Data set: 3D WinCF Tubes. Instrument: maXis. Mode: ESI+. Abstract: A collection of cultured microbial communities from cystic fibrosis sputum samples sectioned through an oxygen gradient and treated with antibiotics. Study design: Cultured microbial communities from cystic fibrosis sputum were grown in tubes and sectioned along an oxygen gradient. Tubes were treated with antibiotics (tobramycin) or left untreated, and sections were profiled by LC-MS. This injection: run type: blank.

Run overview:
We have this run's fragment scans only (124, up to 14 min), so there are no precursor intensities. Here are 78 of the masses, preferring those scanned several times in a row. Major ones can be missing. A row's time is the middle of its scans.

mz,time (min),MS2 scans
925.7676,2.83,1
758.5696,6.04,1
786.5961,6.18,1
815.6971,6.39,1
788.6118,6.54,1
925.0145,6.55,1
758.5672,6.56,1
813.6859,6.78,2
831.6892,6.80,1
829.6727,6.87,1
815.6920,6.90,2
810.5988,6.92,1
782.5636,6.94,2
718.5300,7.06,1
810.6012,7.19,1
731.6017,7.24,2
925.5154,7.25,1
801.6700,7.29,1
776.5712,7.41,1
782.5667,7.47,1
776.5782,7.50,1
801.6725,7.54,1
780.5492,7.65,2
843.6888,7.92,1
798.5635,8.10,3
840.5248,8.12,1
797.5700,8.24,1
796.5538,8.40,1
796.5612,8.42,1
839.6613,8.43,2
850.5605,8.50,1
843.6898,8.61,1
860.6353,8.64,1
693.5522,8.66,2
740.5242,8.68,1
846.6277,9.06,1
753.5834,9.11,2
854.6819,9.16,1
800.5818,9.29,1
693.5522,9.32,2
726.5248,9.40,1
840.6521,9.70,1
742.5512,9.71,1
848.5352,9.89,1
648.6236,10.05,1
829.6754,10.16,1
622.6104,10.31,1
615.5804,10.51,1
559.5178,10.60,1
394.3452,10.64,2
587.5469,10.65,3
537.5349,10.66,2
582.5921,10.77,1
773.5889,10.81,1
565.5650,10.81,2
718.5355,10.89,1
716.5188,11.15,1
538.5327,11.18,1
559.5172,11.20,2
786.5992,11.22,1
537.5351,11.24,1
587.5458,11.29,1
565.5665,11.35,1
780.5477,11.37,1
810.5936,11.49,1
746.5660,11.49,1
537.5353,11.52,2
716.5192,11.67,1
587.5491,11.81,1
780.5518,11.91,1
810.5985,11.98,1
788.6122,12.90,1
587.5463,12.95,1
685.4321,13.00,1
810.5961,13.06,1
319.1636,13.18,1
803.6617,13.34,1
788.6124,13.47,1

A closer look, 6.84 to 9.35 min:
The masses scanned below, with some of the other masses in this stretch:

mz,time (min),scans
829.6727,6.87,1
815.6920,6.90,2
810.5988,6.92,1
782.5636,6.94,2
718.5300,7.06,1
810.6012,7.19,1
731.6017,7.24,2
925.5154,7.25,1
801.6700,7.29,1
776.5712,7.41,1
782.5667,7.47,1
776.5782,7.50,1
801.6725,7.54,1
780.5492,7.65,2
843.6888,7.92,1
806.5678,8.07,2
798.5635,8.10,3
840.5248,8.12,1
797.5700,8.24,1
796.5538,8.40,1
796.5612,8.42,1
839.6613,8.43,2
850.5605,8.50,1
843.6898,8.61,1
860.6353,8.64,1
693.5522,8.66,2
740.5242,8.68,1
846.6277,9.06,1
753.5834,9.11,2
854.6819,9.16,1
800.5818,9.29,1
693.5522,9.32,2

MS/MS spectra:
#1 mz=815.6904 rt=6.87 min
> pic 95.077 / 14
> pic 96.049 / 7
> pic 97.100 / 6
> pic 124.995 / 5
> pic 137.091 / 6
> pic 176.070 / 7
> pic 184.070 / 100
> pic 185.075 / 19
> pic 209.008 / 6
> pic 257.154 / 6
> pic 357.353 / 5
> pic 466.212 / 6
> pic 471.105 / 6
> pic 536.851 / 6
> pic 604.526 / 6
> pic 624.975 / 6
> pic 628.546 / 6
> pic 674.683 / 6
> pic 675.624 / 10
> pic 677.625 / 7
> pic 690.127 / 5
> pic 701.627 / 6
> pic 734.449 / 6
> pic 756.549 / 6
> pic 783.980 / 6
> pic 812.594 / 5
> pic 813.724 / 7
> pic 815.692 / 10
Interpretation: Ion formula probably C47H94N2O6P+. The selected precursor is its M+2 isotope peak.

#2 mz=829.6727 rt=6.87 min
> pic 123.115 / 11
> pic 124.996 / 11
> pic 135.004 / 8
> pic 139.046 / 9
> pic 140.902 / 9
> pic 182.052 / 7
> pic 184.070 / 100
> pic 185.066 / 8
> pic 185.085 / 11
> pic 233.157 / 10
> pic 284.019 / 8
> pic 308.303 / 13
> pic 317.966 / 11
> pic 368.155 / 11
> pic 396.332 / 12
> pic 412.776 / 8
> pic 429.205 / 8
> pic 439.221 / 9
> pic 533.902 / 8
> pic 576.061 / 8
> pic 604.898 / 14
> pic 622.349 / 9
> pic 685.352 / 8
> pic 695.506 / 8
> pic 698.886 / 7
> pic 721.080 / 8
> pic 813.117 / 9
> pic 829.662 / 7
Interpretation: Ion formula probably C47H94N2O7P+. This scan alone may not settle the call.

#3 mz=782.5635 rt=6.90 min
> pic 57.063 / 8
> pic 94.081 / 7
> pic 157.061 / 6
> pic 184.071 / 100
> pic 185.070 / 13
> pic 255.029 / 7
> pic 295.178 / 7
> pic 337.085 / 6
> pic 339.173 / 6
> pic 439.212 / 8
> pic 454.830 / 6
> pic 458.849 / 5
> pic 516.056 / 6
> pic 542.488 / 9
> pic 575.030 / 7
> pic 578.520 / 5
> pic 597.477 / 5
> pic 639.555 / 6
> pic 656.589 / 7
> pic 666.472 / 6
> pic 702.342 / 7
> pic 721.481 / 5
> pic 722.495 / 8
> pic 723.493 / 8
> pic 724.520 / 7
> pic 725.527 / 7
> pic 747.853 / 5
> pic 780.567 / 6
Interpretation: Ion formula probably C44H81NO8P+.
Fragment ions: 157.061 C4H14O4P+; 578.520 C33H73NO4P+; 723.493 C41H72O8P+ loss of C3H9N; 724.520 C41H75NO7P+ loss of C3H6O

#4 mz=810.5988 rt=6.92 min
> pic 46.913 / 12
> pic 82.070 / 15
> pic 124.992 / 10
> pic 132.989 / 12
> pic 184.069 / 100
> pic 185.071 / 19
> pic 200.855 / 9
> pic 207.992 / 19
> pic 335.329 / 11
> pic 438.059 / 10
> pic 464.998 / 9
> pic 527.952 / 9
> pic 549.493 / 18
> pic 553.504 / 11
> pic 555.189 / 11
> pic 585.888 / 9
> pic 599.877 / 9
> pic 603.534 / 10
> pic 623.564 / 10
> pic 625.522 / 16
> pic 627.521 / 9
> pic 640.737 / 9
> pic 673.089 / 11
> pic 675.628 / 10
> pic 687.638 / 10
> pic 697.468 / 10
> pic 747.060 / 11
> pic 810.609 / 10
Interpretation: Ion formula probably C46H85NO8P+.

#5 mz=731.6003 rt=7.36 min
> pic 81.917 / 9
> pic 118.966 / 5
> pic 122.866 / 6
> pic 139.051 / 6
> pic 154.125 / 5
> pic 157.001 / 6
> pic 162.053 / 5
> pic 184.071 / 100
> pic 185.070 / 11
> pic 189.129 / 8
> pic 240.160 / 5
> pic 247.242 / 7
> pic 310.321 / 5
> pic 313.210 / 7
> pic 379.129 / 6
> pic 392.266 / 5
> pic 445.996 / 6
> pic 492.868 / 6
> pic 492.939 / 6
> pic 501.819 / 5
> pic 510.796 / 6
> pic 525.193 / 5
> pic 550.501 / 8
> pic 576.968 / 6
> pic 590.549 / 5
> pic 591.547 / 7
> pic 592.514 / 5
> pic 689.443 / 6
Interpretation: Ion formula probably C41H84N2O6P+.

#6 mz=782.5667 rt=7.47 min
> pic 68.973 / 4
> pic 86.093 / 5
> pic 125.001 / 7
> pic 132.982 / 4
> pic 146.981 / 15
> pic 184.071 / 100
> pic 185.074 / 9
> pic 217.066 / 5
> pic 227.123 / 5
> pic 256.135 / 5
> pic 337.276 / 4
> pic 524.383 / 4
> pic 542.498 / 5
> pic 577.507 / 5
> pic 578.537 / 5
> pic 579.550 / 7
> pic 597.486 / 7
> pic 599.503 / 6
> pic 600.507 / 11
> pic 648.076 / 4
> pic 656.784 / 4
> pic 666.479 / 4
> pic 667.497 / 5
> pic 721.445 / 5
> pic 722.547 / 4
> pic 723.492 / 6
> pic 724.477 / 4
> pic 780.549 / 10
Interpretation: Ion formula probably C44H81NO8P+.
Fragment ions: 217.066 C16H9O+; 524.383 C30H55NO4P+; 579.550 C41H71O+; 599.503 C39H67O4+ loss of C5H14NO4P; 666.479 C38H69NO6P+ loss of C6H12O2; 722.547 C42H77NO6P+ loss of C2H4O2; 723.492 C41H72O8P+ loss of C3H9N

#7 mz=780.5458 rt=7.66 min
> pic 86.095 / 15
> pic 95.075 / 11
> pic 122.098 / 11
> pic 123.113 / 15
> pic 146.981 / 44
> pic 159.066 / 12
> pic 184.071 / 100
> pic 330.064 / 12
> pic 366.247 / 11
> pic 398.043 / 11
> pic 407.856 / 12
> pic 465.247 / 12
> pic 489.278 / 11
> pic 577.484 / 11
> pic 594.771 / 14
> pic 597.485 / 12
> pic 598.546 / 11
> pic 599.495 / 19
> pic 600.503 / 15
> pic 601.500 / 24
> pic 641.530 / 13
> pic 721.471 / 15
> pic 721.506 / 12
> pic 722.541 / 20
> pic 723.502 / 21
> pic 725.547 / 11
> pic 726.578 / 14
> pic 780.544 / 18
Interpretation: Ion formula probably C44H79NO8P+. This scan alone may not settle the call.

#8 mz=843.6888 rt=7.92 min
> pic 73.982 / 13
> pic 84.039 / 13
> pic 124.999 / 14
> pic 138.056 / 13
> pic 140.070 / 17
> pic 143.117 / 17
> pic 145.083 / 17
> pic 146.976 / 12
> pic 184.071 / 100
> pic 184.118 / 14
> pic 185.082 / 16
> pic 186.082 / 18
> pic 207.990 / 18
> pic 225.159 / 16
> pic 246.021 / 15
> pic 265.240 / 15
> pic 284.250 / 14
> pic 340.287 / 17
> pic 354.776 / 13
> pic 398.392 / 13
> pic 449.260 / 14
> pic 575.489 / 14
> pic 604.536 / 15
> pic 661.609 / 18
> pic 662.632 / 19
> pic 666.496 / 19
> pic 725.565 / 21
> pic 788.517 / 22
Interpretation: Tentatively the lipid PC O-40:3 (C48H92NO7P, [M+NH4]+). This scan alone may not settle the call.
Fragment ions: 140.070 C7H10NO2+; 143.117 C7H15N2O+; 225.159 C12H21N2O2+

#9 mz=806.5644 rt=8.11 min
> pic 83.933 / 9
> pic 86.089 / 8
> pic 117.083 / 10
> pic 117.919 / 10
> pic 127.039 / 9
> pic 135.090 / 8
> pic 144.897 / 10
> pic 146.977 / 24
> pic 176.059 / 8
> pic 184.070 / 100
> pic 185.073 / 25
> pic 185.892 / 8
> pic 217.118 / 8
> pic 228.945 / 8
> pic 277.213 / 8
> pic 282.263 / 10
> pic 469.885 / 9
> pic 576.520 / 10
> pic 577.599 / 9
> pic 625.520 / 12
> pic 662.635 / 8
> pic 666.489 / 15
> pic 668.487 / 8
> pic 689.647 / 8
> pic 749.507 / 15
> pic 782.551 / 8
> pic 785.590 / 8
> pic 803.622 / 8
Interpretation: Ion formula probably C46H81NO8P+.

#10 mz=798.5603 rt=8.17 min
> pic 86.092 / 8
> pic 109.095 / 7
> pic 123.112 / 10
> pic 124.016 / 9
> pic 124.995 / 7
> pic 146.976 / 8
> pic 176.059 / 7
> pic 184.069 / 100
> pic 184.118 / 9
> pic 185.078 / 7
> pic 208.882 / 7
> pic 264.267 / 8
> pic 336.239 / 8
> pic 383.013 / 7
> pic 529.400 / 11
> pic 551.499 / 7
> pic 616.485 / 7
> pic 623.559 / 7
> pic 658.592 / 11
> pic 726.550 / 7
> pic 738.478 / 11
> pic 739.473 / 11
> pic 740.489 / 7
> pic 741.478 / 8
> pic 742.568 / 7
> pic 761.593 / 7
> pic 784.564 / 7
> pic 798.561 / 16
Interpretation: Ion formula probably C44H81NO9P+.

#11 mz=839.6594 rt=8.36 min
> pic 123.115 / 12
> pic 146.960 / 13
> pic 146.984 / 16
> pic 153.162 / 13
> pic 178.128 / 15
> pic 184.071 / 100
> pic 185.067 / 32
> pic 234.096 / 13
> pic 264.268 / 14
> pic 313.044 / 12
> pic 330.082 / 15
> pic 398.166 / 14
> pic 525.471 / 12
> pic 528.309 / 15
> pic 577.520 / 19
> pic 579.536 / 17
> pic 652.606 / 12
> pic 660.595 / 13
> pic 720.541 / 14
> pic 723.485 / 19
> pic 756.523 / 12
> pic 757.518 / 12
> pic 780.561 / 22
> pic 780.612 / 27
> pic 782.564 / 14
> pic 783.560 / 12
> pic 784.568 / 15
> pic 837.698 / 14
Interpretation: Tentatively the lipid PC O-40:5 (C48H88NO7P, [M+NH4]+). This scan alone may not settle the call.
Fragment ions: 146.960 C2N2O4P+; 146.984 C4H4O4P+; 264.268 C18H34N+; 528.309 C27H47NO7P+

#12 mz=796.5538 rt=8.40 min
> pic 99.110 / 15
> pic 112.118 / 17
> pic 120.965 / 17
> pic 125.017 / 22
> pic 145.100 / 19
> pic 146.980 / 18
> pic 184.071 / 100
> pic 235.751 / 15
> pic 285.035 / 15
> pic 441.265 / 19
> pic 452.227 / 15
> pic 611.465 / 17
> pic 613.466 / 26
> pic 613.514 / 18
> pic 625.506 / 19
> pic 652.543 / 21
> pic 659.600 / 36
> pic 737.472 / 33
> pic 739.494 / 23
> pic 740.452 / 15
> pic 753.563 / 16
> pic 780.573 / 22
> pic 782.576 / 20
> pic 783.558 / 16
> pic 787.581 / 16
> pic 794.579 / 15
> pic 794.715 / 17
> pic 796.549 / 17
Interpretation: Ion formula probably C44H79NO9P+. This scan alone may not settle the call.
Fragment ions: 145.100 C11H13+; 285.035 C8H14O9P+; 659.600 C43H79O4+ loss of CNO5P; 737.472 C41H70O9P+ loss of C3H9N; 739.494 C41H72O9P+ loss of C3H7N; 796.549 C44H79NO9P+ (precursor)

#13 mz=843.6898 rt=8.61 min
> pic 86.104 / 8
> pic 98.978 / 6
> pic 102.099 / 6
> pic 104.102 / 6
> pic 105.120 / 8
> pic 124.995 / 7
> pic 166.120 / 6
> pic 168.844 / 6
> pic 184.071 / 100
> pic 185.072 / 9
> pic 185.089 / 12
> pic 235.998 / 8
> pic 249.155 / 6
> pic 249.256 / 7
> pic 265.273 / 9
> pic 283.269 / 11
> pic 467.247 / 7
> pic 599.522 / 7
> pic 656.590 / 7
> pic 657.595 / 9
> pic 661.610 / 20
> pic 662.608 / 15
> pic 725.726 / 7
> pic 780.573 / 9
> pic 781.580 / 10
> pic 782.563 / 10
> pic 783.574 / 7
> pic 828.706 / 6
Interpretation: Ion formula probably C48H96N2O7P+. This scan alone may not settle the call.
Fragment ions: 249.256 C18H33+; 662.608 C42H80NO4+ loss of C6H16NO3P

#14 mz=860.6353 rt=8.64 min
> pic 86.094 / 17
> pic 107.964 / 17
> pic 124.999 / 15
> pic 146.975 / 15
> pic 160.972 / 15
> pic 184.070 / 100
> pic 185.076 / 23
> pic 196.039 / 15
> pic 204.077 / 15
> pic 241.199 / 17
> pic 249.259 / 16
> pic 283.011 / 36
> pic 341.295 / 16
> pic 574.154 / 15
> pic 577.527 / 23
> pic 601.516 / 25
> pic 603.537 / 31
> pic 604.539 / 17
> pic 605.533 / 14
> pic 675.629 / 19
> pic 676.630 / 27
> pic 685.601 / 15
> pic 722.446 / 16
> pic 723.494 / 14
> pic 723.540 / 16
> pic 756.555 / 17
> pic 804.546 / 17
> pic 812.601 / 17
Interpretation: Ion formula probably C47H91NO10P+.

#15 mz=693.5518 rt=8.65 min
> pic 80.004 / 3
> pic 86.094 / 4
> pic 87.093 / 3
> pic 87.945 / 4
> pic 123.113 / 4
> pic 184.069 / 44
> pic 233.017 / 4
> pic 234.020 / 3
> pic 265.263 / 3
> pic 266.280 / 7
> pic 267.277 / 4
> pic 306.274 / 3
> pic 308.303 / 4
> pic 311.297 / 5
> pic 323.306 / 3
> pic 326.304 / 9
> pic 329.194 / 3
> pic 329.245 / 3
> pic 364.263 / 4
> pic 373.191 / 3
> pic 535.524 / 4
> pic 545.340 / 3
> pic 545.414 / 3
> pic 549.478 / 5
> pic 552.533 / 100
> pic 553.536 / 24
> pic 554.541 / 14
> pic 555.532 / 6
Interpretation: Ion formula probably C37H78N2O7P+.
Fragment ions: 326.304 C20H40NO2+; 552.533 C35H70NO3+ loss of C2H8NO4P

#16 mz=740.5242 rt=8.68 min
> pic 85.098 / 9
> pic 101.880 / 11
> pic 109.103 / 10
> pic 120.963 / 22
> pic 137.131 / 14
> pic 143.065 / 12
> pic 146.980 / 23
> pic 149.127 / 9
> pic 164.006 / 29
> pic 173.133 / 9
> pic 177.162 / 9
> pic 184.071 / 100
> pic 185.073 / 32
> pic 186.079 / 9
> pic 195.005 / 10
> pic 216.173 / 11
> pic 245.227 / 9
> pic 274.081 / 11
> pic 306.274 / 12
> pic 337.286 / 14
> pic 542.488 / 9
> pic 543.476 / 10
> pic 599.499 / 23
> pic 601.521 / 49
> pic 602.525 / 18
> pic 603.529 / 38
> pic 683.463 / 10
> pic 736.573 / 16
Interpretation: Ion formula probably C41H75NO8P+. Likely class: Glycerophospholipids.
Fragment ions: 137.131 C10H17+; 173.133 C13H17+; 177.162 C13H21+; 195.005 C5H8O6P+; 216.173 C15H22N+; 245.227 C18H29+; 543.476 C36H63O3+ loss of C5H12NO5P; 599.499 C39H67O4+ loss of C2H8NO4P; 601.521 C39H69O4+ loss of C2H6NO4P; 683.463 C38H68O8P+ loss of C3H7N

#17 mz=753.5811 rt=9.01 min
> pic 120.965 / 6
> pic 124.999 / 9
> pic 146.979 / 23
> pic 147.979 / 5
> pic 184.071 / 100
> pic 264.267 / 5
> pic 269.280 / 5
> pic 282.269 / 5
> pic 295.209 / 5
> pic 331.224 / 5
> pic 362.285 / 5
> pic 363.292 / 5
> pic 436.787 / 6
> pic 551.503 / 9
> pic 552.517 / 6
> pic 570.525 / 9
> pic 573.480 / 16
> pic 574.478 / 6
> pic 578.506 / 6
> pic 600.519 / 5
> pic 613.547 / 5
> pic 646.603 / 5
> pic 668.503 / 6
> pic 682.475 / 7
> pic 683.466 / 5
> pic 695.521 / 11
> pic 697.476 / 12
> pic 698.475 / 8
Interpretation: Ion formula probably C41H83N2NaO6P+. Another ion of the same compound would help confirm this.

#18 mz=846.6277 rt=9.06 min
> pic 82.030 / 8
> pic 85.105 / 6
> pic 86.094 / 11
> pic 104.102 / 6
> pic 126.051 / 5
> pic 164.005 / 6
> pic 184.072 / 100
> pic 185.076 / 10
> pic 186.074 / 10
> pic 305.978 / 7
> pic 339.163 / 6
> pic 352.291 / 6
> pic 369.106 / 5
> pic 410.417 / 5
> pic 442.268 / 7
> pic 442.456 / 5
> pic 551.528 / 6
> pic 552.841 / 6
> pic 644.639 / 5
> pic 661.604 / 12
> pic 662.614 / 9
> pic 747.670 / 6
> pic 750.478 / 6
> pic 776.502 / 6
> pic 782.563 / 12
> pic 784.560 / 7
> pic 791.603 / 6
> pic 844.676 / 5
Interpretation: Ion C46H89NO10P+, likely [M+H]+ of C46H88NO10P; structure open. This scan alone may not settle the call.
Fragment ions: 662.614 C39H85NO4P+ loss of C7H4O6; 782.563 C44H81NO8P+

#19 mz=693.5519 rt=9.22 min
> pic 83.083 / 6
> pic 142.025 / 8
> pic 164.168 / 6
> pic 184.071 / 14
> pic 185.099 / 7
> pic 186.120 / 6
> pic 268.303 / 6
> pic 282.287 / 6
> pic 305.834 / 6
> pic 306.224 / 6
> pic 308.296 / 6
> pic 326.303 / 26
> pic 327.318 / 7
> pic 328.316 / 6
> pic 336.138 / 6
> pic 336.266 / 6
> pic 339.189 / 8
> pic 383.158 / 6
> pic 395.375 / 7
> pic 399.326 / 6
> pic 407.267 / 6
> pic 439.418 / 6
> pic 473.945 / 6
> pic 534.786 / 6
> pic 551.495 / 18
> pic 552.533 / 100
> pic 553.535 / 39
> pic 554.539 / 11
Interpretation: Ion formula probably C37H78N2O7P+.
Fragment ions: 142.025 C2H9NO4P+; 308.296 C20H38NO+; 326.303 C20H40NO2+; 407.267 C19H40N2O5P+; 552.533 C35H70NO3+ loss of C2H8NO4P

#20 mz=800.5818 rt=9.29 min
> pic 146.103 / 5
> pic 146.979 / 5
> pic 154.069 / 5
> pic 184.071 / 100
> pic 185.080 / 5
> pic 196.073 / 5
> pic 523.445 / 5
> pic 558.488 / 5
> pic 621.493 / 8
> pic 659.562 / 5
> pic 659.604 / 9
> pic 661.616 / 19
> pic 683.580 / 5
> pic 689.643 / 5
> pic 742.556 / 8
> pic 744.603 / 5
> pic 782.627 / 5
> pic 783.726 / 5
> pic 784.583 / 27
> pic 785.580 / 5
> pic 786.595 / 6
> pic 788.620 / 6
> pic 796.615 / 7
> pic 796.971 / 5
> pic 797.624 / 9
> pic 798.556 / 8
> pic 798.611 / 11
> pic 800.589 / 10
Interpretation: Ion formula probably C44H83NO9P+. Likely class: Glycerophospholipids.
Fragment ions: 196.073 C6H15NO4P+; 523.445 C29H64O5P+; 558.488 C36H64NO3+; 659.562 C42H75O5+ loss of C2H8NO4P; 661.616 C43H81O4+ loss of CH2NO5P

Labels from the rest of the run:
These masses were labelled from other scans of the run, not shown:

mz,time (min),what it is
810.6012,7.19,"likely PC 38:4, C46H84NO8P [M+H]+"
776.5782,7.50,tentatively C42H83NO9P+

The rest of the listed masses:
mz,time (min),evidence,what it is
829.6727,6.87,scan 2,tentatively C47H94N2O7P+
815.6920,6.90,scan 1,perhaps an isotope peak of C47H94N2O6P+
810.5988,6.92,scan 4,tentatively C46H85NO8P+
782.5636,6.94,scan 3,tentatively C44H81NO8P+
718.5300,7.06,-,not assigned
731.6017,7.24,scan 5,tentatively C41H84N2O6P+
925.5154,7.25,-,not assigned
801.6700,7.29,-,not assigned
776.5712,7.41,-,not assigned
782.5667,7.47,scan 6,tentatively C44H81NO8P+
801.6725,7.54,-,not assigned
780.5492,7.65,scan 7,tentatively C44H79NO8P+
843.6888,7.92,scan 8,"tentatively PC O-40:3, C48H92NO7P [M+NH4]+"
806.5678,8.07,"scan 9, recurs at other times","tentatively C46H81NO8P+ (perhaps background, or a peak's tail)"
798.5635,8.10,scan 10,tentatively C44H81NO9P+
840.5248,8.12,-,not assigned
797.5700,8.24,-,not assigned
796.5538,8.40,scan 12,tentatively C44H79NO9P+
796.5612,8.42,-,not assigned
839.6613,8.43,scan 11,"tentatively PC O-40:5, C48H88NO7P [M+NH4]+"
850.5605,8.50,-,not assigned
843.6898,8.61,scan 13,tentatively C48H96N2O7P+
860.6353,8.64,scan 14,tentatively C47H91NO10P+
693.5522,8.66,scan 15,tentatively C37H78N2O7P+
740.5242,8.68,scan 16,tentatively C41H75NO8P+
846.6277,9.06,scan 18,probably C46H88NO10P [M+H]+
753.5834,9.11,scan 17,tentatively C41H83N2NaO6P+
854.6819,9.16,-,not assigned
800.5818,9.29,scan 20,tentatively C44H83NO9P+
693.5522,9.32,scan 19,tentatively C37H78N2O7P+